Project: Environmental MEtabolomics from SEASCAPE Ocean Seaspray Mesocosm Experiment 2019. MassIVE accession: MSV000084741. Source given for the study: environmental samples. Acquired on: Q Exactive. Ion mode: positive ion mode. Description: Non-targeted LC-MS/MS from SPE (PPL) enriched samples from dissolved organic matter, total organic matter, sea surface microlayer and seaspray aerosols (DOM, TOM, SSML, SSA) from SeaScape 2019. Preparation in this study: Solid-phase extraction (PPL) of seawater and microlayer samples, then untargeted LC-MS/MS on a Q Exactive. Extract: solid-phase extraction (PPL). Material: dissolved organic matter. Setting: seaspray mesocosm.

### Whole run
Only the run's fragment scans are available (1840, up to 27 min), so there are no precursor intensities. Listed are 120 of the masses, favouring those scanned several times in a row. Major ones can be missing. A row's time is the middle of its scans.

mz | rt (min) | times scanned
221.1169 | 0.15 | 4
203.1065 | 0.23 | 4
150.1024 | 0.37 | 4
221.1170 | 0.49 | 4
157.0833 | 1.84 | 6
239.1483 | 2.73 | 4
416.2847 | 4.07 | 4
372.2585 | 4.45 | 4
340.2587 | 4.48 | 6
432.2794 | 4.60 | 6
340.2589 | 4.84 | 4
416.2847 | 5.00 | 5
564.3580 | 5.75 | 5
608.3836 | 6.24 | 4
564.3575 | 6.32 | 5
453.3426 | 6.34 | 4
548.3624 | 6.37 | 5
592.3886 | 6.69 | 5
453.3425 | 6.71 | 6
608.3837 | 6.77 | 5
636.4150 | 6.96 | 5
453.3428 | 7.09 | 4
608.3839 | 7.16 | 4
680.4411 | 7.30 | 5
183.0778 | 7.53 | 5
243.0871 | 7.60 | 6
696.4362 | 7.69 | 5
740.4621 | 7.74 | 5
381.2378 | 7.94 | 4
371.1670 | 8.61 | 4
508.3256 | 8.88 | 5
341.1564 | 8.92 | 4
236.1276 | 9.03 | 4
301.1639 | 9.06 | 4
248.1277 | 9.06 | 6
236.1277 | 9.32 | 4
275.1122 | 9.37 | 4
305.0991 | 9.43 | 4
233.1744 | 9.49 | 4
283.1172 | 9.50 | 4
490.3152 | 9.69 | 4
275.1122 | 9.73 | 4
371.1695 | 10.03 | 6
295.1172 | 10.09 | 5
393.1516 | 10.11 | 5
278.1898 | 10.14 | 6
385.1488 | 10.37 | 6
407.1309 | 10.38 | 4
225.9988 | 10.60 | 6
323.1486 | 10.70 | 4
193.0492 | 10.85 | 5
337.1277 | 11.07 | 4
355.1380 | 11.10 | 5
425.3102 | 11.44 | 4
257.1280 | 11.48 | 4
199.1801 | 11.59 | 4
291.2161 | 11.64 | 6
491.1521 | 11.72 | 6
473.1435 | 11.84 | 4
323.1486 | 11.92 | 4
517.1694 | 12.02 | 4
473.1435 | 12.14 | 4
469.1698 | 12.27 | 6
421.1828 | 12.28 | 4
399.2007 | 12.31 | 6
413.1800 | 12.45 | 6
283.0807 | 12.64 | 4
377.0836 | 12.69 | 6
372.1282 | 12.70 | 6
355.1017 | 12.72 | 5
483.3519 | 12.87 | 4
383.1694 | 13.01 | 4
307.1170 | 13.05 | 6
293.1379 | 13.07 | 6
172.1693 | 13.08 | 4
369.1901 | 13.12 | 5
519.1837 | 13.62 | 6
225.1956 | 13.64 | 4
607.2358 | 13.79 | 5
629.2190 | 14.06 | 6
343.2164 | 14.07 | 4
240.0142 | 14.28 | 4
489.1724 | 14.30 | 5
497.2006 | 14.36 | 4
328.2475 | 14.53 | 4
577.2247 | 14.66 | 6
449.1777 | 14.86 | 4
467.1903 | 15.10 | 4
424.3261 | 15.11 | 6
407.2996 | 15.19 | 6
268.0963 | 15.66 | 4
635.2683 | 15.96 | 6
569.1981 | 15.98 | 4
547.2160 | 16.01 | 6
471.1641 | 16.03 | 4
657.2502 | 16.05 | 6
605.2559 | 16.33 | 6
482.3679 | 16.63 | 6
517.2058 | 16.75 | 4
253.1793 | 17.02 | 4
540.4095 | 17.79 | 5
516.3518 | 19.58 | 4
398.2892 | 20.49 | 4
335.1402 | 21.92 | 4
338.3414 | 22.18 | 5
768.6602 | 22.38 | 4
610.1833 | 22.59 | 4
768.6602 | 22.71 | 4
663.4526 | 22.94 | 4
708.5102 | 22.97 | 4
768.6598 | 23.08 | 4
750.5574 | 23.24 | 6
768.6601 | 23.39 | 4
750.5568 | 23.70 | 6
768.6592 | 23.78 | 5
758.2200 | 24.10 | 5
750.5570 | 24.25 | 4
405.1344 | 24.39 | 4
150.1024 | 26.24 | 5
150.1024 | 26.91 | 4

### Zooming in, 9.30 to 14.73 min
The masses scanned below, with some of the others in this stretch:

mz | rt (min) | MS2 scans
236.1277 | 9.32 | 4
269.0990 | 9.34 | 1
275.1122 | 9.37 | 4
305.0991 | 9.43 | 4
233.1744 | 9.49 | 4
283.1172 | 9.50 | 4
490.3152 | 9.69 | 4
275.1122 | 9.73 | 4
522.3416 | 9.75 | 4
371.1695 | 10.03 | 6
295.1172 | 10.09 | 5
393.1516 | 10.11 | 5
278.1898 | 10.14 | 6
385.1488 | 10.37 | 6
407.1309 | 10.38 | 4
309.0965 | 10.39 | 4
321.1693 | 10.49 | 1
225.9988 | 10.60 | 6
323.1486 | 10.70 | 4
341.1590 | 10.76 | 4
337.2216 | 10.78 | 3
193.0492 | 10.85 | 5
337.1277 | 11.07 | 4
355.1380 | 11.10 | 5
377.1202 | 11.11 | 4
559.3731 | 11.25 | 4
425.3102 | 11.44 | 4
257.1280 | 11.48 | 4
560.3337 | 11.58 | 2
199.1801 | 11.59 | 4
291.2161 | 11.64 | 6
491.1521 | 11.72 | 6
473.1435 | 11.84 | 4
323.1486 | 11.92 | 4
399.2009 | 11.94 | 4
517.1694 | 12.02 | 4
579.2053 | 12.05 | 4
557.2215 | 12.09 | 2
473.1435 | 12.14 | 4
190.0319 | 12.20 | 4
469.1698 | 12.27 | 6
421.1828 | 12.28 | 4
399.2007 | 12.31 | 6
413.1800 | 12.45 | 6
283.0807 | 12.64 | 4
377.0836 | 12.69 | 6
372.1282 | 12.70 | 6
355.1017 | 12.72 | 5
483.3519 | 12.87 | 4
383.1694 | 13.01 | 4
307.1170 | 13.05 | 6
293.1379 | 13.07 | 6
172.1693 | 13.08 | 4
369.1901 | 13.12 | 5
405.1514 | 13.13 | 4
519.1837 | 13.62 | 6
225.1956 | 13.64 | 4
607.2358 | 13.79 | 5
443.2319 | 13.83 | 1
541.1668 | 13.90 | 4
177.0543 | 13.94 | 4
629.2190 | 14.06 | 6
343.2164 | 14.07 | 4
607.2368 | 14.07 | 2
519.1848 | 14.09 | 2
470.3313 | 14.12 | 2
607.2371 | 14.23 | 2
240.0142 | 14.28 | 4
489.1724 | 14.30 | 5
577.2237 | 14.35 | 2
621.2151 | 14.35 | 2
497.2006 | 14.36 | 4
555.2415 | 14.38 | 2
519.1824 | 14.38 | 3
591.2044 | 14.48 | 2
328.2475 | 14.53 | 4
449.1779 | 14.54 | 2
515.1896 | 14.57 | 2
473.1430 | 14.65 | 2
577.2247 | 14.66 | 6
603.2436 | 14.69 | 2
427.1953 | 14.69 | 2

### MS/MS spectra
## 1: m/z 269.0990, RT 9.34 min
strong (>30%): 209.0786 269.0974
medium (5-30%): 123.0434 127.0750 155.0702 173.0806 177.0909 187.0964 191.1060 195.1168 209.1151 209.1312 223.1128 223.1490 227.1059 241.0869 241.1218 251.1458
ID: Ion C11H18NaO6+, likely [M+Na]+ of C11H18O6; structure open. Estimated probability 0.94.
Annotated peaks:
269.0974: C11H18NaO6+ (precursor)
209.0786: C9H14NaO4+ (loss of C2H4O2)
187.0964: C9H15O4+ (loss of C2H3NaO2)
177.0909: C11H13O2+
173.0806: C8H13O4+ (loss of C3H5NaO2)
155.0702: C8H11O3+
127.0750: C7H11O2+
123.0434: C7H7O2+

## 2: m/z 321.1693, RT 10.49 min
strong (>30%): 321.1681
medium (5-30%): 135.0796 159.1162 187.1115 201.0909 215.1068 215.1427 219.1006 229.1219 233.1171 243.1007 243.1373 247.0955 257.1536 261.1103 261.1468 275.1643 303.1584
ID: Ion formula probably C18H25O5+. Estimated probability 0.80.
Annotated peaks:
321.1681: C18H25O5+ (precursor)
303.1584: C18H23O4+ (loss of H2O)
275.1643: C17H23O3+ (loss of CH2O2)
257.1536: C17H21O2+ (loss of CH2O2 + H2O)
247.0955: C14H15O4+ (loss of C4H10O)
243.1373: C16H19O2+ (loss of C2H6O3)
243.1007: C15H15O3+
233.1171: C14H17O3+ (loss of C4H8O2)
229.1219: C15H17O2+ (loss of C3H8O3)
219.1006: C13H15O3+
215.1427: C15H19O+
215.1068: C14H15O2+
201.0909: C13H13O2+
187.1115: C13H15O+
159.1162: C12H15+
135.0796: C9H11O+

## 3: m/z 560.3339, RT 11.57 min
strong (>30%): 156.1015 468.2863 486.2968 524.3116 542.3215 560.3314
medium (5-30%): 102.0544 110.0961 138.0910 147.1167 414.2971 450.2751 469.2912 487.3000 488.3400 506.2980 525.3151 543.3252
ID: Ion C28H51NO8P+; neutral C28H50NO8P, RDBE 5; structure open.
Annotated peaks:
560.3314: C28H51NO8P+ (precursor)
542.3215: C28H49NO7P+ (loss of H2O)
524.3116: C28H47NO6P+ (loss of 2 H2O)
486.2968: C25H45NO6P+ (loss of C3H6O2)
468.2863: C25H43NO5P+ (loss of C3H8O3)
450.2751: C25H41NO4P+
414.2971: C19H45NO6P+
156.1015: C8H14NO2+
147.1167: C11H15+
138.0910: C8H12NO+
110.0961: C7H12N+
102.0544: C4H8NO2+

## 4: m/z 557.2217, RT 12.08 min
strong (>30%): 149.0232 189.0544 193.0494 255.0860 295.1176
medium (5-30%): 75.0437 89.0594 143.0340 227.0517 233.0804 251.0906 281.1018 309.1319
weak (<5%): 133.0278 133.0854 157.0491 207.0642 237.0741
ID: Ion C26H37O13+, likely [M+H]+ of C26H36O13; structure open. This ion alone may not settle the call. Estimated probability 0.80.
Annotated peaks:
309.1319: C16H21O6+
295.1176: C15H19O6+
281.1018: C14H17O6+
255.0860: C12H15O6+
251.0906: C13H15O5+
233.0804: C13H13O4+
207.0642: C11H11O4+
193.0494: C10H9O4+
189.0544: C11H9O3+
157.0491: C7H9O4+
149.0232: C8H5O3+
143.0340: C6H7O4+
133.0854: C6H13O3+
133.0278: C8H5O2+
89.0594: C4H9O2+
75.0437: C3H7O2+

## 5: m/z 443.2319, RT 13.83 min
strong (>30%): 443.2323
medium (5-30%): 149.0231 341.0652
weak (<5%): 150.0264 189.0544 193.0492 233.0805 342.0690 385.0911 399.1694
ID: The ion is C28H31N2O3+. Estimated probability 0.98. Class: Benzopyrans.
Annotated peaks:
443.2323: C28H31N2O3+ (precursor)
399.1694: C25H23N2O3+ (loss of C3H8)
189.0544: C11H9O3+
149.0231: C8H5O3+

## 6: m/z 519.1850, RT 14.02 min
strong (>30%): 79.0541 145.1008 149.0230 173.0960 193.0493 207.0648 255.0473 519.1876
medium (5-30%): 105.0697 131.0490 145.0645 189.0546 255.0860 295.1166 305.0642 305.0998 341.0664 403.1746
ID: Ion formula probably C26H31O11+. Estimated probability 0.65.
Annotated peaks:
519.1876: C26H31O11+ (precursor)
403.1746: C22H27O7+
305.0642: C15H13O7+
295.1166: C15H19O6+
255.0860: C12H15O6+
207.0648: C11H11O4+
193.0493: C10H9O4+
189.0546: C11H9O3+
173.0960: C12H13O+
149.0230: C8H5O3+
145.1008: C11H13+
145.0645: C10H9O+
131.0490: C9H7O+
105.0697: C8H9+
79.0541: C6H7+

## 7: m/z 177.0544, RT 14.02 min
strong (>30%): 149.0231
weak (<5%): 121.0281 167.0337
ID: Tentatively Monoethyl phthalate, CCOC(=O)c1ccccc1C(=O)O (C10H10O4, [M+H-H2O]+). Estimated probability 0.63.
Annotated peaks:
149.0231: C8H5O3+ (loss of C2H4)
Ranked candidates for C10H10O4 [M+H-H2O]+:
0.63 Monoethyl phthalate, CCOC(=O)c1ccccc1C(=O)O
0.37 something else

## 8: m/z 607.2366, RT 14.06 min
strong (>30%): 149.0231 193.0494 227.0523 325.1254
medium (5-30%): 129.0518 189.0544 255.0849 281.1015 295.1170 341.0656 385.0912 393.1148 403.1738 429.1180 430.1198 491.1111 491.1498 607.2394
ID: Ion formula probably C28H40NaO13+. This scan alone may not settle the call. Estimated probability 0.61.
Annotated peaks:
607.2394: C28H40NaO13+ (precursor)
491.1498: C22H28NaO11+
403.1738: C22H27O7+
393.1148: C17H22NaO9+
325.1254: C14H22NaO7+
295.1170: C15H19O6+
281.1015: C14H17O6+
255.0849: C12H15O6+
227.0523: C8H12NaO6+
193.0494: C10H9O4+
189.0544: C11H9O3+
149.0231: C8H5O3+
129.0518: C4H10NaO3+

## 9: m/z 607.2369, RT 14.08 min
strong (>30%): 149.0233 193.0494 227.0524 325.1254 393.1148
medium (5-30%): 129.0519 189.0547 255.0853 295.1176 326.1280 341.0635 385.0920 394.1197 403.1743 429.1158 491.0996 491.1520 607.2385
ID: Ion formula probably C28H40NaO13+. This scan alone may not settle the call. Estimated probability 0.60.
Annotated peaks:
607.2385: C28H40NaO13+ (precursor)
491.1520: C22H28NaO11+
429.1158: C20H22NaO9+
403.1743: C22H27O7+
393.1148: C17H22NaO9+
325.1254: C14H22NaO7+
295.1176: C15H19O6+
255.0853: C12H15O6+
227.0524: C8H12NaO6+
193.0494: C10H9O4+
189.0547: C11H9O3+
149.0233: C8H5O3+
129.0519: C4H10NaO3+

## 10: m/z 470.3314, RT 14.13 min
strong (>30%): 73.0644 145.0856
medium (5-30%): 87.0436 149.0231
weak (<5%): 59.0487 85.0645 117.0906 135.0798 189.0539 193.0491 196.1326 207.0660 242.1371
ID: Ion C22H48NO9+, likely [M+NH4]+ of C22H44O9; structure open. Estimated probability 0.90.
Annotated peaks:
149.0231: C8H5O3+
145.0856: C7H13O3+
87.0436: C4H7O2+
73.0644: C4H9O+

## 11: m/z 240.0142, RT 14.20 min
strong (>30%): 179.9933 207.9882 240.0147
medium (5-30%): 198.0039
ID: Likely methyl 2-(1,3-benzothiazol-2-ylsulfanyl)acetate, COC(=O)CSc1nc2ccccc2s1 (C10H9NO2S2, [M+H]+). Estimated probability 0.80. Class: Benzothiazoles.
Annotated peaks:
240.0147: C10H10NO2S2+ (precursor)
207.9882: C9H6NOS2+ (loss of CH4O)
198.0039: C8H8NOS2+ (loss of C2H2O)
179.9933: C8H6NS2+ (*CSc1nc2ccccc2s1)
Ranked candidates for C10H9NO2S2 [M+H]+:
0.80 methyl 2-(1,3-benzothiazol-2-ylsulfanyl)acetate, COC(=O)CSc1nc2ccccc2s1
0.20 something else

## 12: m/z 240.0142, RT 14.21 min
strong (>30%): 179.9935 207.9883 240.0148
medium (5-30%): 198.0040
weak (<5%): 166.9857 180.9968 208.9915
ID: Likely methyl 2-(1,3-benzothiazol-2-ylsulfanyl)acetate, COC(=O)CSc1nc2ccccc2s1 (C10H9NO2S2, [M+H]+). Estimated probability 0.80. Class: Benzothiazoles.
Annotated peaks:
240.0148: C10H10NO2S2+ (precursor)
207.9883: C9H6NOS2+ (loss of CH4O)
198.0040: C8H8NOS2+ (loss of C2H2O)
179.9935: C8H6NS2+ (*CSc1nc2ccccc2s1)
Ranked candidates for C10H9NO2S2 [M+H]+:
0.80 methyl 2-(1,3-benzothiazol-2-ylsulfanyl)acetate, COC(=O)CSc1nc2ccccc2s1
0.20 something else

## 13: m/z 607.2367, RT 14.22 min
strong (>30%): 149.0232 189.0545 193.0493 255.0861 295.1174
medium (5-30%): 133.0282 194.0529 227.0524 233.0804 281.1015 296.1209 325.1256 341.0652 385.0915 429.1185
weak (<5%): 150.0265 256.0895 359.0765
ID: Ion formula probably C28H40NaO13+. This scan alone may not settle the call. Estimated probability 0.67.
Annotated peaks:
325.1256: C14H22NaO7+
295.1174: C15H19O6+
281.1015: C14H17O6+
255.0861: C12H15O6+
233.0804: C13H13O4+
227.0524: C8H12NaO6+
193.0493: C10H9O4+
189.0545: C11H9O3+
149.0232: C8H5O3+
133.0282: C8H5O2+

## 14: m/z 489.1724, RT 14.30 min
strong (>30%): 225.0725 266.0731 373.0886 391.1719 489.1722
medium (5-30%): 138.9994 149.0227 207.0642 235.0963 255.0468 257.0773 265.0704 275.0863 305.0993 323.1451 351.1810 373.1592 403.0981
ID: Ion C23H30NaO10+, likely [M+Na]+ of C23H30O10; structure open. Estimated probability 0.87.
Annotated peaks:
489.1722: C23H30NaO10+ (precursor)
403.0981: C18H20NaO9+ (loss of C5H10O)
391.1719: C19H28NaO7+ (loss of C4H2O3)
373.0886: C17H18NaO8+
323.1451: C15H24NaO6+
305.0993: C14H18NaO6+
265.0704: C13H13O6+
257.0773: C13H14NaO4+
255.0468: C9H12NaO7+
235.0963: C13H15O4+
225.0725: C9H14NaO5+
207.0642: C11H11O4+
149.0227: C8H5O3+
138.9994: C4H4NaO4+

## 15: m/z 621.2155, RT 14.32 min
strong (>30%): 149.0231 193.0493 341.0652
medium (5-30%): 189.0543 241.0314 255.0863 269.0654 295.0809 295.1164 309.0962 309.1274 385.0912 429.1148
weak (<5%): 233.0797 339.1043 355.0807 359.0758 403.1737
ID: Ion formula probably C30H37O14+. Estimated probability 0.67.
Annotated peaks:
385.0912: C20H17O8+
341.0652: C18H13O7+
309.1274: C23H17O+
309.0962: C15H17O7+
295.1164: C15H19O6+
295.0809: C14H15O7+
269.0654: C12H13O7+
255.0863: C12H15O6+
233.0797: C13H13O4+
193.0493: C10H9O4+
189.0543: C11H9O3+
149.0231: C8H5O3+

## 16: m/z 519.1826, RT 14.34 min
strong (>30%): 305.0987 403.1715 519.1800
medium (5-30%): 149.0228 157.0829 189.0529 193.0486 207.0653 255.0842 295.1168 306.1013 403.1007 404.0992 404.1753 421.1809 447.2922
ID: Ion C24H32NaO11+, likely [M+Na]+ of C24H32O11; structure open. This scan alone may not settle the call. Estimated probability 0.90.
Annotated peaks:
519.1800: C24H32NaO11+ (precursor)
421.1809: C20H30NaO8+ (loss of C4H2O3)
403.1715: C20H28NaO7+
305.0987: C14H18NaO6+
295.1168: C15H19O6+
255.0842: C10H16NaO6+
207.0653: C11H11O4+
193.0486: C10H9O4+
157.0829: C6H14NaO3+
149.0228: C8H5O3+

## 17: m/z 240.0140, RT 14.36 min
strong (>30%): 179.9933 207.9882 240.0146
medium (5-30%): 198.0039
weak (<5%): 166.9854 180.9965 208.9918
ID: Likely methyl 2-(1,3-benzothiazol-2-ylsulfanyl)acetate, COC(=O)CSc1nc2ccccc2s1 (C10H9NO2S2, [M+H]+). Estimated probability 0.80. Class: Benzothiazoles.
Annotated peaks:
240.0146: C10H10NO2S2+ (precursor)
207.9882: C9H6NOS2+ (loss of CH4O)
198.0039: C8H8NOS2+ (loss of C2H2O)
179.9933: C8H6NS2+ (*CSc1nc2ccccc2s1)
Ranked candidates for C10H9NO2S2 [M+H]+:
0.80 methyl 2-(1,3-benzothiazol-2-ylsulfanyl)acetate, COC(=O)CSc1nc2ccccc2s1
0.20 something else

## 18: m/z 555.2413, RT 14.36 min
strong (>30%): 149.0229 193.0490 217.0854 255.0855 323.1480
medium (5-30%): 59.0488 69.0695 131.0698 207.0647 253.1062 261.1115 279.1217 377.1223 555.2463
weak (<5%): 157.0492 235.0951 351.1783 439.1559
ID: Ion formula probably C27H39O12+. Estimated probability 0.61.
Annotated peaks:
555.2463: C27H39O12+ (precursor)
377.1223: C19H21O8+
323.1480: C17H23O6+
279.1217: C15H19O5+
261.1115: C15H17O4+
255.0855: C12H15O6+
253.1062: C13H17O5+
235.0951: C13H15O4+
217.0854: C13H13O3+
207.0647: C11H11O4+
193.0490: C10H9O4+
149.0229: C8H5O3+
131.0698: C6H11O3+
69.0695: C5H9+
59.0488: C3H7O+

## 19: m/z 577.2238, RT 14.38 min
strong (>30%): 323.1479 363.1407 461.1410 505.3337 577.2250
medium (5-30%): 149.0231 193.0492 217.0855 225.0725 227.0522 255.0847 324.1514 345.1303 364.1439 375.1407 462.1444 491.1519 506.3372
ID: Ion C27H38NaO12+, likely [M+Na]+ of C27H38O12; structure open. Estimated probability 0.91.
Annotated peaks:
577.2250: C27H38NaO12+ (precursor)
461.1410: C21H26NaO10+
375.1407: C18H24NaO7+
363.1407: C17H24NaO7+
345.1303: C17H22NaO6+
323.1479: C17H23O6+
255.0847: C12H15O6+
227.0522: C8H12NaO6+
225.0725: C9H14NaO5+
217.0855: C13H13O3+
193.0492: C10H9O4+
149.0231: C8H5O3+

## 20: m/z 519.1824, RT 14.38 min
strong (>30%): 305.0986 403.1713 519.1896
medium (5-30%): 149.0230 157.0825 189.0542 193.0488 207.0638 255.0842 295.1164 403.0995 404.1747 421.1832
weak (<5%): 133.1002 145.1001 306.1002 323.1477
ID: Ion C24H32NaO11+, likely [M+Na]+ of C24H32O11; structure open. This scan alone may not settle the call. Estimated probability 0.86.
Annotated peaks:
403.1713: C20H28NaO7+
403.0995: C18H20NaO9+
323.1477: C17H23O6+
305.0986: C14H18NaO6+
295.1164: C15H19O6+
255.0842: C10H16NaO6+
207.0638: C11H11O4+
193.0488: C10H9O4+
189.0542: C11H9O3+
157.0825: C6H14NaO3+
149.0230: C8H5O3+
145.1001: C11H13+

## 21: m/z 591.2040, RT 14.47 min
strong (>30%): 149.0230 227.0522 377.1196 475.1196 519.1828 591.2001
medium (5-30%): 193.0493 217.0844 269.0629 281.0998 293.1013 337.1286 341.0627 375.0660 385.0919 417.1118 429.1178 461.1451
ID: Ion formula probably C27H36NaO13+. This scan alone may not settle the call. Estimated probability 0.83.
Annotated peaks:
591.2001: C27H36NaO13+ (precursor)
475.1196: C21H24NaO11+
377.1196: C17H22NaO8+
341.0627: C16H14NaO7+
293.1013: C15H17O6+
281.0998: C12H18NaO6+
269.0629: C10H14NaO7+
227.0522: C8H12NaO6+
217.0844: C13H13O3+
193.0493: C10H9O4+
149.0230: C8H5O3+

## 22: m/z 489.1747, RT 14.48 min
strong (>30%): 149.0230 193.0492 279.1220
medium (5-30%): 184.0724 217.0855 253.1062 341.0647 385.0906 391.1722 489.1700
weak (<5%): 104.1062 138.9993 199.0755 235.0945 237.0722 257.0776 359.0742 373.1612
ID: Ion C25H29O10+, likely [M+H]+ of C25H28O10; structure open. Estimated probability 0.84. Class: Benzene and substituted derivatives.
Annotated peaks:
489.1700: C25H29O10+ (precursor)
385.0906: C20H17O8+
341.0647: C18H13O7+
279.1220: C15H19O5+
253.1062: C13H17O5+
217.0855: C13H13O3+
199.0755: C13H11O2+
193.0492: C10H9O4+
149.0230: C8H5O3+

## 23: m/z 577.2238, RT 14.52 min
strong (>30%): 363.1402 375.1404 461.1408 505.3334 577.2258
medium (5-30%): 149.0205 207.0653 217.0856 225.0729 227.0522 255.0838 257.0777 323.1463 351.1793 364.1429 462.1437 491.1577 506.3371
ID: Ion C27H38NaO12+, likely [M+Na]+ of C27H38O12; structure open. Estimated probability 0.90.
Annotated peaks:
577.2258: C27H38NaO12+ (precursor)
461.1408: C21H26NaO10+
375.1404: C18H24NaO7+
363.1402: C17H24NaO7+
351.1793: C19H27O6+
323.1463: C15H24NaO6+
257.0777: C13H14NaO4+
255.0838: C10H16NaO6+
227.0522: C8H12NaO6+
225.0729: C9H14NaO5+
217.0856: C13H13O3+
207.0653: C11H11O4+
149.0205: C6H6NaO3+

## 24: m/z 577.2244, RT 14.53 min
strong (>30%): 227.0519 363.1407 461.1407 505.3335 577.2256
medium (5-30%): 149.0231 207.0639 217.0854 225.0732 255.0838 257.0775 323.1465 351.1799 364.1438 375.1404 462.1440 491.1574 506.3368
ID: Ion C27H38NaO12+, likely [M+Na]+ of C27H38O12; structure open. Estimated probability 0.90.
Annotated peaks:
577.2256: C27H38NaO12+ (precursor)
461.1407: C21H26NaO10+
375.1404: C18H24NaO7+
363.1407: C17H24NaO7+
351.1799: C19H27O6+
323.1465: C15H24NaO6+
257.0775: C13H14NaO4+
255.0838: C10H16NaO6+
227.0519: C8H12NaO6+
225.0732: C9H14NaO5+
217.0854: C13H13O3+
207.0639: C11H11O4+
149.0231: C8H5O3+

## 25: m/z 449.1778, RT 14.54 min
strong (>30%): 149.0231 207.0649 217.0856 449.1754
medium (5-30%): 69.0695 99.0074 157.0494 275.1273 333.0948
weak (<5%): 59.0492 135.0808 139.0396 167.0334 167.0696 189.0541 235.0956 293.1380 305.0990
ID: Ion C21H30NaO9+, likely [M+Na]+ of C21H30O9; structure open. This ion alone may not settle the call. Estimated probability 0.77.
Annotated peaks:
449.1754: C21H30NaO9+ (precursor)
305.0990: C14H18NaO6+
275.1273: C16H19O4+
217.0856: C13H13O3+
207.0649: C11H11O4+
157.0494: C7H9O4+
149.0231: C8H5O3+
99.0074: C4H3O3+
69.0695: C5H9+

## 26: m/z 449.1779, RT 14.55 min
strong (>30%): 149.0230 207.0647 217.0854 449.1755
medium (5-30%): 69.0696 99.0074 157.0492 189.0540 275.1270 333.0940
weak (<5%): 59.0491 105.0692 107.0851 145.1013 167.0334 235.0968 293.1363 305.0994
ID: Ion C21H30NaO9+, likely [M+Na]+ of C21H30O9; structure open. This ion alone may not settle the call. Estimated probability 0.73.
Annotated peaks:
449.1755: C21H30NaO9+ (precursor)
333.0940: C15H18NaO7+
275.1270: C16H19O4+
217.0854: C13H13O3+
207.0647: C11H11O4+
189.0540: C11H9O3+
157.0492: C7H9O4+
149.0230: C8H5O3+
99.0074: C4H3O3+
69.0696: C5H9+

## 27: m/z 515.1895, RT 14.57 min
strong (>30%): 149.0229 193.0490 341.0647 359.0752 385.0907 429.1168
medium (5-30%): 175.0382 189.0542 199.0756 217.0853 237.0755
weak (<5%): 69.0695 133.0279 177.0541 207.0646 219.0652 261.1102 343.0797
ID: Ion formula probably C27H31O10+. Estimated probability 0.55.
Annotated peaks:
429.1168: C22H21O9+ (loss of C5H10O)
385.0907: C20H17O8+
359.0752: C18H15O8+
341.0647: C18H13O7+
237.0755: C12H13O5+
217.0853: C13H13O3+
199.0756: C13H11O2+
193.0490: C10H9O4+
189.0542: C11H9O3+
175.0382: C10H7O3+
149.0229: C8H5O3+
69.0695: C5H9+

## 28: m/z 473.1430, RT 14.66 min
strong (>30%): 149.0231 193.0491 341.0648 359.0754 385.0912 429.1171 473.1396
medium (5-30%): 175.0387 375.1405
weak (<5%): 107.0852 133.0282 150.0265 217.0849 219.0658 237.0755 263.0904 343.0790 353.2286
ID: [M+H]+ of C24H24O10; a weak lead is O=C1OCCOCCOC(=O)c2cccc(c2)C(=O)OCCOCCOC(=O)c2cccc1c2 or something close to it. Estimated probability 0.52.
Annotated peaks:
473.1396: C24H25O10+ (precursor)
429.1171: C22H21O9+ (loss of C2H4O)
385.0912: C20H17O8+ (loss of C4H8O2)
359.0754: C18H15O8+
341.0648: C18H13O7+
193.0491: C10H9O4+
175.0387: C10H7O3+
149.0231: C8H5O3+

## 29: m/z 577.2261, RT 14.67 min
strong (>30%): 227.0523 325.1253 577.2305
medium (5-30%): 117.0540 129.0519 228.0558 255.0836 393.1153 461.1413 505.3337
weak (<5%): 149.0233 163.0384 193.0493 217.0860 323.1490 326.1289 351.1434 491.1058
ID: Ion C27H38NaO12+, likely [M+Na]+ of C27H38O12; structure open. Estimated probability 0.90.
Annotated peaks:
577.2305: C27H38NaO12+ (precursor)
461.1413: C21H26NaO10+
393.1153: C17H22NaO9+
325.1253: C14H22NaO7+
255.0836: C10H16NaO6+
227.0523: C8H12NaO6+
217.0860: C13H13O3+
149.0233: C8H5O3+
129.0519: C4H10NaO3+
117.0540: C5H9O3+

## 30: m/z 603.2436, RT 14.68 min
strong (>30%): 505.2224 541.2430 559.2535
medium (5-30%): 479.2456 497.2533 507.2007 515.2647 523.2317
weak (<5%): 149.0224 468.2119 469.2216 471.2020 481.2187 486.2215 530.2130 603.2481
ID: Precursor loses CO2 to 559.2535. Tentative formulas, best first: C32H35N4O8+ 0.22; C26H44NaO12S+ 0.13.

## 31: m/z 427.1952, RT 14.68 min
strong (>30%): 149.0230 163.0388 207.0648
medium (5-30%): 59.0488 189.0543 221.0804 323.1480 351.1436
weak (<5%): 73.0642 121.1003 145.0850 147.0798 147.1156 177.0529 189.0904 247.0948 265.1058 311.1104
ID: Ion C21H31O9+, likely [M+H]+ of C21H30O9; structure open. Estimated probability 0.87. Class: Benzene and substituted derivatives.
Annotated peaks:
351.1436: C18H23O7+ (loss of C3H8O2)
323.1480: C17H23O6+
221.0804: C12H13O4+
207.0648: C11H11O4+
189.0543: C11H9O3+
163.0388: C9H7O3+
149.0230: C8H5O3+
59.0488: C3H7O+

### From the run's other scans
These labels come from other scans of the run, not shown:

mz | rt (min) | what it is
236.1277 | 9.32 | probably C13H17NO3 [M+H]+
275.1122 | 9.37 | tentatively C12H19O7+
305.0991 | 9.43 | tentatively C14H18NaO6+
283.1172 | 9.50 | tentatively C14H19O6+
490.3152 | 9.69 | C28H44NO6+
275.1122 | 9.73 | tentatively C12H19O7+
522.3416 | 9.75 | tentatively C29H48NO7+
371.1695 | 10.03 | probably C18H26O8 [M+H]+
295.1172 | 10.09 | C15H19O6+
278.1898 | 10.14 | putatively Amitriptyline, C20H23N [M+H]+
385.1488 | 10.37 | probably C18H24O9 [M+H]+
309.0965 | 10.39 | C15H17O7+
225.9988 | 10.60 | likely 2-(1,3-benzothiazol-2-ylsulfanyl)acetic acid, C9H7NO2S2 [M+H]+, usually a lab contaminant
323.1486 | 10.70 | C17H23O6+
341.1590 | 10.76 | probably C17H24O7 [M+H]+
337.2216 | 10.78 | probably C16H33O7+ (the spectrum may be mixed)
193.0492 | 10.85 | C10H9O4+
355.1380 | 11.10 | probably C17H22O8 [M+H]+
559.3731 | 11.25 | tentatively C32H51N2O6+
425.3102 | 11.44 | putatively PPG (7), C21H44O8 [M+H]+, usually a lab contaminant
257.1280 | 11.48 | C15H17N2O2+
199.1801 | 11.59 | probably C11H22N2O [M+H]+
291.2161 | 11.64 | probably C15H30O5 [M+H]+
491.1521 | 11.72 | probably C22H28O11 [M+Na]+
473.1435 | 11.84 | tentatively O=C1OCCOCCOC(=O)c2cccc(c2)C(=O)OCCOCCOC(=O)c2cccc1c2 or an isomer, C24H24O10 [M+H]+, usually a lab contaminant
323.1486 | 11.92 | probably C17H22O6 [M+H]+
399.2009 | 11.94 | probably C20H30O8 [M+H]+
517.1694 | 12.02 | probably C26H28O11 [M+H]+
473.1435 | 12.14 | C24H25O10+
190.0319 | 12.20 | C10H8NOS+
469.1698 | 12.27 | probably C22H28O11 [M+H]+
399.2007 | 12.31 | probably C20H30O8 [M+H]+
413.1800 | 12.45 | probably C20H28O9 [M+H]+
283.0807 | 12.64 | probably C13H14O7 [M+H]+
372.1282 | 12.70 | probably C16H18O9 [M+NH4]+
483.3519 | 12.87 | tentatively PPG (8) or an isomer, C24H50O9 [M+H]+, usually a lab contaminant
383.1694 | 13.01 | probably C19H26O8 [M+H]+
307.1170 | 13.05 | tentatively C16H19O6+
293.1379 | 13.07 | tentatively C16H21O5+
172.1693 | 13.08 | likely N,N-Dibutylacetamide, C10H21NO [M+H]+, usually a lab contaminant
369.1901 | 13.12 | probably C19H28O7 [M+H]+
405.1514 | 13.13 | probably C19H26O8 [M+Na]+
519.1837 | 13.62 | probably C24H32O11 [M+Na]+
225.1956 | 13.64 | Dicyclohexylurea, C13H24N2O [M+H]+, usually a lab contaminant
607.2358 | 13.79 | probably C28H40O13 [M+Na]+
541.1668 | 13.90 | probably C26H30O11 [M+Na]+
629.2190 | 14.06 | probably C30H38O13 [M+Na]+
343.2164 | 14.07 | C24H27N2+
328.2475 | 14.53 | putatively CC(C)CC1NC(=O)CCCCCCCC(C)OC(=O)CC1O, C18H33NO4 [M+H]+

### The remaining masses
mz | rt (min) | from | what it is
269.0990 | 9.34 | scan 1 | probably C11H18O6 [M+Na]+
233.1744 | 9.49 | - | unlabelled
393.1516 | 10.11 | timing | probably [M+Na]+ of the molecule that gives 371.1695 (C18H26O8)
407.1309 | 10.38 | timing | probably [M+Na]+ of the molecule that gives 385.1488 (C18H24O9)
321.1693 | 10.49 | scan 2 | tentatively C18H25O5+
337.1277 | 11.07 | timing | probably [M+H-H2O]+ of the molecule that gives 355.1380 (C17H22O8)
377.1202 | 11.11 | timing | probably [M+Na]+ of the molecule that gives 355.1380 (C17H22O8)
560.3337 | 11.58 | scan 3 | C28H51NO8P+
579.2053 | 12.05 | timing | probably [M+Na]+ of the molecule that gives 557.2215 (C26H36O13)
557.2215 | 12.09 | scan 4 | probably C26H36O13 [M+H]+
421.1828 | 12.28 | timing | probably [M+Na]+ of the molecule that gives 399.2007 (C20H30O8)
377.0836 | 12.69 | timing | probably [M+Na]+ of the molecule that gives 372.1282 (C16H18O9)
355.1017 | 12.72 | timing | probably [M+H]+ of the molecule that gives 372.1282 (C16H18O9)
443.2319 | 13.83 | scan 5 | C28H31N2O3+
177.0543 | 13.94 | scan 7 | tentatively Monoethyl phthalate, C10H10O4 [M+H-H2O]+, usually a lab contaminant
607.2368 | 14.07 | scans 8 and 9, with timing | tentatively C28H40NaO13+, though it may just be [M+H]+ of the molecule that gives 629.2190 (C30H38O13)
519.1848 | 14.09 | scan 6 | tentatively C26H31O11+
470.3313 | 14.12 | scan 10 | probably C22H44O9 [M+NH4]+
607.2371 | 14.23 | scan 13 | tentatively C28H40NaO13+
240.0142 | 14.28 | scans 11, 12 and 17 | likely methyl 2-(1,3-benzothiazol-2-ylsulfanyl)acetate, C10H9NO2S2 [M+H]+, usually a lab contaminant
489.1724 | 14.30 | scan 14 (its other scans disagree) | probably C23H30O10 [M+Na]+
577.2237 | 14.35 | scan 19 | probably C27H38O12 [M+Na]+
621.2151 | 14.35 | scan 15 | tentatively C30H37O14+
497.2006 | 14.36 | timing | probably [M+H]+ of the molecule that gives 519.1824 (C24H32O11)
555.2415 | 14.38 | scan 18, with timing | probably [M+H]+ of the molecule that gives 577.2237 (C27H38O12)
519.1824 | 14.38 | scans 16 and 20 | probably C24H32O11 [M+Na]+
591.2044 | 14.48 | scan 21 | tentatively C27H36NaO13+
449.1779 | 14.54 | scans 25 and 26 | probably C21H30O9 [M+Na]+
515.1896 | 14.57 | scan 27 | tentatively C27H31O10+, in a PEG-type series, so probably a contaminant
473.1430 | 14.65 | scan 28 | tentatively O=C1OCCOCCOC(=O)c2cccc(c2)C(=O)OCCOCCOC(=O)c2cccc1c2 or an isomer, C24H24O10 [M+H]+, usually a lab contaminant
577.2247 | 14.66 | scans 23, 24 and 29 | probably C27H38O12 [M+Na]+
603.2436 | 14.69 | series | likely an ethoxylated polymer, in a series 44.026 Da apart in neutral mass
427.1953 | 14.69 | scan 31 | probably C21H30O9 [M+H]+

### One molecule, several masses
- At 10.03 min, 2 masses probably come from one molecule, C18H26O8: 371.1695 [M+H]+ and 393.1516 [M+Na]+.
- At 10.37 min, 2 masses probably come from one molecule, C18H24O9: 385.1488 [M+H]+ and 407.1309 [M+Na]+.
- At 11.10 min, 3 masses probably come from one molecule, C17H22O8: 355.1380 [M+H]+, 377.1202 [M+Na]+ and 337.1277 [M+H-H2O]+.
- At 12.09 min, 2 masses probably come from one molecule, C26H36O13: 557.2215 [M+H]+ and 579.2053 [M+Na]+.
- At 12.31 min, 2 masses probably come from one molecule, C20H30O8: 399.2007 [M+H]+ and 421.1828 [M+Na]+.
- At 12.70 min, 3 masses probably come from one molecule, C16H18O9: 372.1282 [M+NH4]+, 355.1017 [M+H]+ and 377.0836 [M+Na]+.
- At 14.35 min, 2 masses probably come from one molecule, C27H38O12: 577.2237 [M+Na]+ and 555.2415 [M+H]+.
- At 14.38 min, 2 masses probably come from one molecule, C24H32O11: 519.1824 [M+Na]+ and 497.2006 [M+H]+.